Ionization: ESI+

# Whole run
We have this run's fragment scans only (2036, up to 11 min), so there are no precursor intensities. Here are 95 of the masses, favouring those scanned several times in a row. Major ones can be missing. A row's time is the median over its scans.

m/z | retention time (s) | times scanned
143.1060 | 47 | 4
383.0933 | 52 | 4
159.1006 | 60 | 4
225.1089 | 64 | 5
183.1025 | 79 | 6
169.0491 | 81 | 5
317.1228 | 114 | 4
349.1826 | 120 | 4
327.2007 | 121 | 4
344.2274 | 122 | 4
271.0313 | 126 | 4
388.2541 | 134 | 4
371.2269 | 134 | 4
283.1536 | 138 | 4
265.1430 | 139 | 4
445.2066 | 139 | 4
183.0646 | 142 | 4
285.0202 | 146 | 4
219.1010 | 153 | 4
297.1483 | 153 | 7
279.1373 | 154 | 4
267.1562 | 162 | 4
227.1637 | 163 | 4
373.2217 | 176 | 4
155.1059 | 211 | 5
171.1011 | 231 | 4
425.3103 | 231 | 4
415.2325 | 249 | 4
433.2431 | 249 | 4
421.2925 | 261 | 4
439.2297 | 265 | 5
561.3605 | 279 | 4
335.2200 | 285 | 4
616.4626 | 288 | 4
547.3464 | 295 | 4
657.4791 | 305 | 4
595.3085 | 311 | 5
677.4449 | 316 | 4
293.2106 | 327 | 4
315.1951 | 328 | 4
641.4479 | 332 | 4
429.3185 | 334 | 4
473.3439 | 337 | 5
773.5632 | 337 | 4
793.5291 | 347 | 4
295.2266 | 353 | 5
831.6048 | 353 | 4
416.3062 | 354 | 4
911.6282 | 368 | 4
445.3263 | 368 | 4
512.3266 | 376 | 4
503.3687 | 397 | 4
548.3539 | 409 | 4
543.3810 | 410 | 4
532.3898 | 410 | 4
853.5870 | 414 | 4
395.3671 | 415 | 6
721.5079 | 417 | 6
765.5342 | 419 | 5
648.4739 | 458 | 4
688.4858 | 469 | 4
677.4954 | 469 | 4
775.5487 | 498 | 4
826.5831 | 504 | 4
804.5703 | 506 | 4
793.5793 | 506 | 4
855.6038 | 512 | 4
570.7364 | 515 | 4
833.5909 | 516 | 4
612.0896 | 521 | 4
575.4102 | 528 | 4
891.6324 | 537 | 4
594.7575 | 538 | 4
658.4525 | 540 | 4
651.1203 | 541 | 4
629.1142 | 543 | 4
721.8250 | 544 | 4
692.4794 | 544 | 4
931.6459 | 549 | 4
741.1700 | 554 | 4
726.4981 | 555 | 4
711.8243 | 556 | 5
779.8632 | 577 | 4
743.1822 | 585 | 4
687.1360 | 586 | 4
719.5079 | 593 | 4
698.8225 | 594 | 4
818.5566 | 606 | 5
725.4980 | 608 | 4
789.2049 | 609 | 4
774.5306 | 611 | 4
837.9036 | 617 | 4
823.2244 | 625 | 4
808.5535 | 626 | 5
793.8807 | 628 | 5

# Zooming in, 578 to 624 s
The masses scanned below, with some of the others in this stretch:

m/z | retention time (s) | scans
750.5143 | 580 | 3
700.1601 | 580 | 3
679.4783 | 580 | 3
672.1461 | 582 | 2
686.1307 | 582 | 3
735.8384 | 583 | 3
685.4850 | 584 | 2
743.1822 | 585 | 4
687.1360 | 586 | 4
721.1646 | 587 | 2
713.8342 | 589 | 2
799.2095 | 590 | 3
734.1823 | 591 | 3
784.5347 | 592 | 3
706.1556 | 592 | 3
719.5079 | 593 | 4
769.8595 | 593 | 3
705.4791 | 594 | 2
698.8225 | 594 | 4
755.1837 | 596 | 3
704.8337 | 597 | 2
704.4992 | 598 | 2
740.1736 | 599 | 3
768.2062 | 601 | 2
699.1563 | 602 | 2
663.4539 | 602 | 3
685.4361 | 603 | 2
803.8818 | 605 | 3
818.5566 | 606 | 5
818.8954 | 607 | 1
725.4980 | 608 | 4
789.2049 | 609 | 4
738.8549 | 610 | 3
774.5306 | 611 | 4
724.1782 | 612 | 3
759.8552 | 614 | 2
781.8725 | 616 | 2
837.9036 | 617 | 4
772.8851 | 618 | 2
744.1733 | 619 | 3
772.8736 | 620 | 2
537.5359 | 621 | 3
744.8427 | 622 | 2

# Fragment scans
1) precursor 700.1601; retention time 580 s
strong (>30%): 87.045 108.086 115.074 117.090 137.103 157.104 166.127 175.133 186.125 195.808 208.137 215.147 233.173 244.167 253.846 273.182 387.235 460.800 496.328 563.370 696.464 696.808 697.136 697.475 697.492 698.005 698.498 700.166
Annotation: Tentative composition C43H26NO9+. Much of the strong signal is not assigned to this ion.

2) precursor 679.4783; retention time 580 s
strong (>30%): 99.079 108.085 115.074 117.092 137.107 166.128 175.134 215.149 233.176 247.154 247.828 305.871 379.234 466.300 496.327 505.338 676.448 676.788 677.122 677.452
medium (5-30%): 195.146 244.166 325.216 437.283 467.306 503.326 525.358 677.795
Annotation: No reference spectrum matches. No formula scored well. Low-mass fragments fit 137.107 C8H13N2+.

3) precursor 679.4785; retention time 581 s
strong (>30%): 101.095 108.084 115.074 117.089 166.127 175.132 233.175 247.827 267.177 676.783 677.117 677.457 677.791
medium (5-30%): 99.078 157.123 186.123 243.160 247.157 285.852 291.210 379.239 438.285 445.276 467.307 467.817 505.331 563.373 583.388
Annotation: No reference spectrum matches. No formula scored well. Low-mass fragments fit 101.095 C6H13O+.

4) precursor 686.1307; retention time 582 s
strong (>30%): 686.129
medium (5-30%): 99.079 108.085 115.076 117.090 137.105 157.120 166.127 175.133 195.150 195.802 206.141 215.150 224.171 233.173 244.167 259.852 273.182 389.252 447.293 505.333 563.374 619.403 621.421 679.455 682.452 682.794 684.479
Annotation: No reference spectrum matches. No formula scored well.

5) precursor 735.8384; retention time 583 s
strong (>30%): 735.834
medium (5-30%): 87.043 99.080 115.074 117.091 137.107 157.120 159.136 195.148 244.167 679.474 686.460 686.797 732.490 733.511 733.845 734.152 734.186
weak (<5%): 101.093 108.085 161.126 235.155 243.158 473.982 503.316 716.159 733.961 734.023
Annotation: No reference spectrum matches. No formula scored well. Low-mass fragments fit 137.107 C8H13N2+, 117.091 C6H13O2+, 99.080 C6H11O+, 87.043 C4H7O2+.

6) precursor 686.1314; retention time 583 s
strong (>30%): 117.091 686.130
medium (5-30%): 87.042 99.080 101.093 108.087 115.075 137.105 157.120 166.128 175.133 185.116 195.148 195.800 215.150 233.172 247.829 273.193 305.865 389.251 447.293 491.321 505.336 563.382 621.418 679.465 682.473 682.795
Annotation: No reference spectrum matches. No formula scored well. Low-mass fragments fit 117.091 C6H13O2+, 115.075 C6H11O2+, 99.080 C6H11O+.

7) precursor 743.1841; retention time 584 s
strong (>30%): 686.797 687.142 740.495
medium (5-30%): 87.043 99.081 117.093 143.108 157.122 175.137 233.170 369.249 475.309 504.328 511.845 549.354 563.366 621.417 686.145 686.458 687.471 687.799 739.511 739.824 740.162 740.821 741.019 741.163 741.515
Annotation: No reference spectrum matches. No formula scored well. Low-mass fragments fit 157.122 C9H17O2+, 99.081 C6H11O+, 87.043 C4H7O2+.

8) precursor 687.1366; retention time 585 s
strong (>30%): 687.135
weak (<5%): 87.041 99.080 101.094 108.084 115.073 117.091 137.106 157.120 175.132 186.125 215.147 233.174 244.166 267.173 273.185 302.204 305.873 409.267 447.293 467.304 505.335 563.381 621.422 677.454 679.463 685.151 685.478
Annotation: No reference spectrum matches. No formula scored well. Low-mass fragments fit 117.091 C6H13O2+, 99.080 C6H11O+.

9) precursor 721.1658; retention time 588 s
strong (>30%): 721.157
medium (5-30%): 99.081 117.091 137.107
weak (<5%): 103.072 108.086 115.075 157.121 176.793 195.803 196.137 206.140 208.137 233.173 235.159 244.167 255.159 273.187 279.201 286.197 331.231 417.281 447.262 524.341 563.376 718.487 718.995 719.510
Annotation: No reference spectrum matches. No formula scored well. Low-mass fragments fit 137.107 C8H13N2+, 115.075 C6H11O2+.

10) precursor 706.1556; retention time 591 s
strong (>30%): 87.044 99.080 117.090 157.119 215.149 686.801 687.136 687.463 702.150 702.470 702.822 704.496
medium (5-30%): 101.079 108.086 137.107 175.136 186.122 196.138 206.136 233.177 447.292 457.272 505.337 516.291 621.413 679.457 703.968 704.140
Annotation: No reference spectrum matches. No formula scored well. Low-mass fragments fit 137.107 C8H13N2+, 99.080 C6H11O+, 87.044 C4H7O2+.

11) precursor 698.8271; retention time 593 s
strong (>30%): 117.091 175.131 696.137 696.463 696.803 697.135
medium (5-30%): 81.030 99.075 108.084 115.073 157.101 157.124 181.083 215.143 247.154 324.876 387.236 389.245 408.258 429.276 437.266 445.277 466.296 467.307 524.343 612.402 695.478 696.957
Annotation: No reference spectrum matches. No formula scored well. Low-mass fragments fit 157.101 C12H13+, 117.091 C6H13O2+.

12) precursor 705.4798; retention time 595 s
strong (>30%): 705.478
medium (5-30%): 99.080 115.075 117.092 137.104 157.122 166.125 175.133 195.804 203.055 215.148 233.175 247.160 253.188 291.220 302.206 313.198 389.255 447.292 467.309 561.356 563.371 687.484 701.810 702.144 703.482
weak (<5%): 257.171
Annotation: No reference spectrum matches. No formula scored well. Low-mass fragments fit 157.122 C9H17O2+, 115.075 C6H11O2+, 99.080 C6H11O+.

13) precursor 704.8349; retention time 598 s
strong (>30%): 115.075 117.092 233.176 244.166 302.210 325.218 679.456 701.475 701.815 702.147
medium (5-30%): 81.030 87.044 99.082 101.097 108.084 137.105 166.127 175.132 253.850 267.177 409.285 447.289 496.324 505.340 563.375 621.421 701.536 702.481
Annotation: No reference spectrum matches. No formula scored well. Low-mass fragments fit 115.075 C6H11O2+, 87.044 C4H7O2+.

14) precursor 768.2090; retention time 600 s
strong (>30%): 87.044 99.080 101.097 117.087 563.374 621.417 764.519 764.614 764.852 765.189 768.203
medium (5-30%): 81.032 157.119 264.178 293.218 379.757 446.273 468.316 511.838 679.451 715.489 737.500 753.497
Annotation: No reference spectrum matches. No formula scored well. Low-mass fragments fit 99.080 C6H11O+, 87.044 C4H7O2+.

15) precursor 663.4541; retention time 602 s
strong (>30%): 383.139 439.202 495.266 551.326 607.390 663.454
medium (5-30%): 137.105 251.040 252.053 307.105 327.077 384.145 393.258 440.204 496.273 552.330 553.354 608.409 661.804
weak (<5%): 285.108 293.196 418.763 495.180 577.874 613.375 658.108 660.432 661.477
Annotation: Likely Tris(2,4-di-tert-butylphenyl)phosphate, CC(C)(C)c1ccc(OP(=O)(Oc2ccc(C(C)(C)C)cc2C(C)(C)C)Oc2ccc(C(C)(C)C)cc2C(C)(C)C)c(C(C)(C)C)c1 (C42H63O4P, [M+H]+). Confidence 0.80. Class: Organic phosphoric acids and derivatives.
Candidates for C42H63O4P [M+H]+, with the chance of each: Tris(2,4-di-tert-butylphenyl)phosphate, CC(C)(C)c1ccc(OP(=O)(Oc2ccc(C(C)(C)C)cc2C(C)(C)C)Oc2ccc(C(C)(C)C)cc2C(C)(C)C)c(C(C)(C)C)c1 (0.80); none of these (0.20)
Peak formulas, by exact mass: 663.454 C42H64O4P+ (precursor); 607.390 C38H56O4P+ (C4H8 lost); 551.326 C34H48O4P+; 496.273 C30H41O4P+•; 439.202 C26H32O4P+; 383.139 C22H24O4P+; 327.077 C18H16O4P+

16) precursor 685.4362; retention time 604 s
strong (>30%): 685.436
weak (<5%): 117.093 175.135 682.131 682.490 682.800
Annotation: Comes out with scan 15, and together they fit one molecule, C42H63O4P, as [M+H]+ there and [M+Na]+ here. The ion is then C42H63NaO4P+.

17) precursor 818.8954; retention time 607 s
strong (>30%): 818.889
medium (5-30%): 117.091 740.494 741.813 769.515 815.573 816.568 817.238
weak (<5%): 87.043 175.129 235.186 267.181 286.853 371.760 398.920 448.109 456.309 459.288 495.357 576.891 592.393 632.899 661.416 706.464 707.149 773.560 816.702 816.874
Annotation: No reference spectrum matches. No formula scored well. Low-mass fragments fit 117.091 C6H13O2+, 87.043 C4H7O2+.

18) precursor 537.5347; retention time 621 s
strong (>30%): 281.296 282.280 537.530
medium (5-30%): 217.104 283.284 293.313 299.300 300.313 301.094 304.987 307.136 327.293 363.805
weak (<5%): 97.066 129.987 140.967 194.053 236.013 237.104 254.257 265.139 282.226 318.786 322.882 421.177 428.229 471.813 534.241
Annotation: Ion formula C34H69N2O2+; adduct and structure open. A better scan would help confirm this.

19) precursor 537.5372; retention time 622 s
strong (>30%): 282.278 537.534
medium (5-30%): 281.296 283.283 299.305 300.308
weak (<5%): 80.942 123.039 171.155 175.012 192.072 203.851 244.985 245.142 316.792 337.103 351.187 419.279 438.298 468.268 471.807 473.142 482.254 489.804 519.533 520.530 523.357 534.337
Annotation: Tentative composition C34H69N2O2+. A better scan would help confirm this. Confidence 0.90.
Candidates for C34H68N2O2 [M+H]+, with the chance of each: N-[2-(hexadecanoylamino)ethyl]hexadecanamide, CCCCCCCCCCCCCCCC(=O)NCCNC(=O)CCCCCCCCCCCCCCC (0.31); 2-hexyl-N-[2-(2-hexyldecanoylamino)ethyl]decanamide, CCCCCCCCC(CCCCCC)C(=O)NCCNC(=O)C(CCCCCC)CCCCCCCC (0.06); none of these (0.63)
Peak formulas, by exact mass: 537.534 C34H69N2O2+ (precursor); 299.305 C18H39N2O+; 282.278 C18H36NO+

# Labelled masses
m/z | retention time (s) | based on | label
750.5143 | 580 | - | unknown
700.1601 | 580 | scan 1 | tentatively C43H26NO9+ (the spectrum may be mixed)
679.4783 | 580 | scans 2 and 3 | unknown
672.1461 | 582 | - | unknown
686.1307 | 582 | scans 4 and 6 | unknown
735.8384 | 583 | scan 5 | unknown
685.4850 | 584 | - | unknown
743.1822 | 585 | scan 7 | unknown
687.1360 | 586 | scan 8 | unknown
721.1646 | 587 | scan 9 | unknown
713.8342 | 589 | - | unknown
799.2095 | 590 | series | likely an ethoxylated polymer, one of a series 44.026 Da apart in neutral mass
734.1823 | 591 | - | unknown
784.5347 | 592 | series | likely an ethoxylated polymer, one of a series 44.026 Da apart in neutral mass
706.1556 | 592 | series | likely an ethoxylated polymer, one of a series 44.026 Da apart in neutral mass
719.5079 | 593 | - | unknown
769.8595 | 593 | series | likely an ethoxylated polymer, one of a series 44.026 Da apart in neutral mass
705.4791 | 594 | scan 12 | unknown
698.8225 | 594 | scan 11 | unknown
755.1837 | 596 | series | likely an ethoxylated polymer, one of a series 44.026 Da apart in neutral mass
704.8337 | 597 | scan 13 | unknown
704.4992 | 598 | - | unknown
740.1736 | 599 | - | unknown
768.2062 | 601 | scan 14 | unknown
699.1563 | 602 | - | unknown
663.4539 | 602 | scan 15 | likely Tris(2,4-di-tert-butylphenyl)phosphate, C42H63O4P [M+H]+, usually a lab contaminant
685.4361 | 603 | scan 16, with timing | probably [M+Na]+ of the molecule that gives 663.4539 (likely Tris(2,4-di-tert-butylphenyl)phosphate), usually a lab contaminant
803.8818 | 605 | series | likely an ethoxylated polymer, one of a series 44.026 Da apart in neutral mass
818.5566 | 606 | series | likely an ethoxylated polymer, one of a series 44.026 Da apart in neutral mass
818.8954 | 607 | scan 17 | unknown
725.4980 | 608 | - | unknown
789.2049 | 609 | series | likely an ethoxylated polymer, one of a series 44.026 Da apart in neutral mass
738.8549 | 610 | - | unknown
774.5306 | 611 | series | likely an ethoxylated polymer, one of a series 44.026 Da apart in neutral mass
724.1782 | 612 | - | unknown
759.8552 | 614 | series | likely an ethoxylated polymer, one of a series 44.026 Da apart in neutral mass
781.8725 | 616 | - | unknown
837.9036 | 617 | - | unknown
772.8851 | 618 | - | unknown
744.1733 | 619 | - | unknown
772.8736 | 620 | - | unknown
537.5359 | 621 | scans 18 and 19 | probably C34H69N2O2+
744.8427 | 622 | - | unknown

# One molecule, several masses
- At 602 s, 2 masses probably come from one molecule, likely Tris(2,4-di-tert-butylphenyl)phosphate (C42H63O4P), usually a lab contaminant: 663.4539 [M+H]+ and 685.4361 [M+Na]+.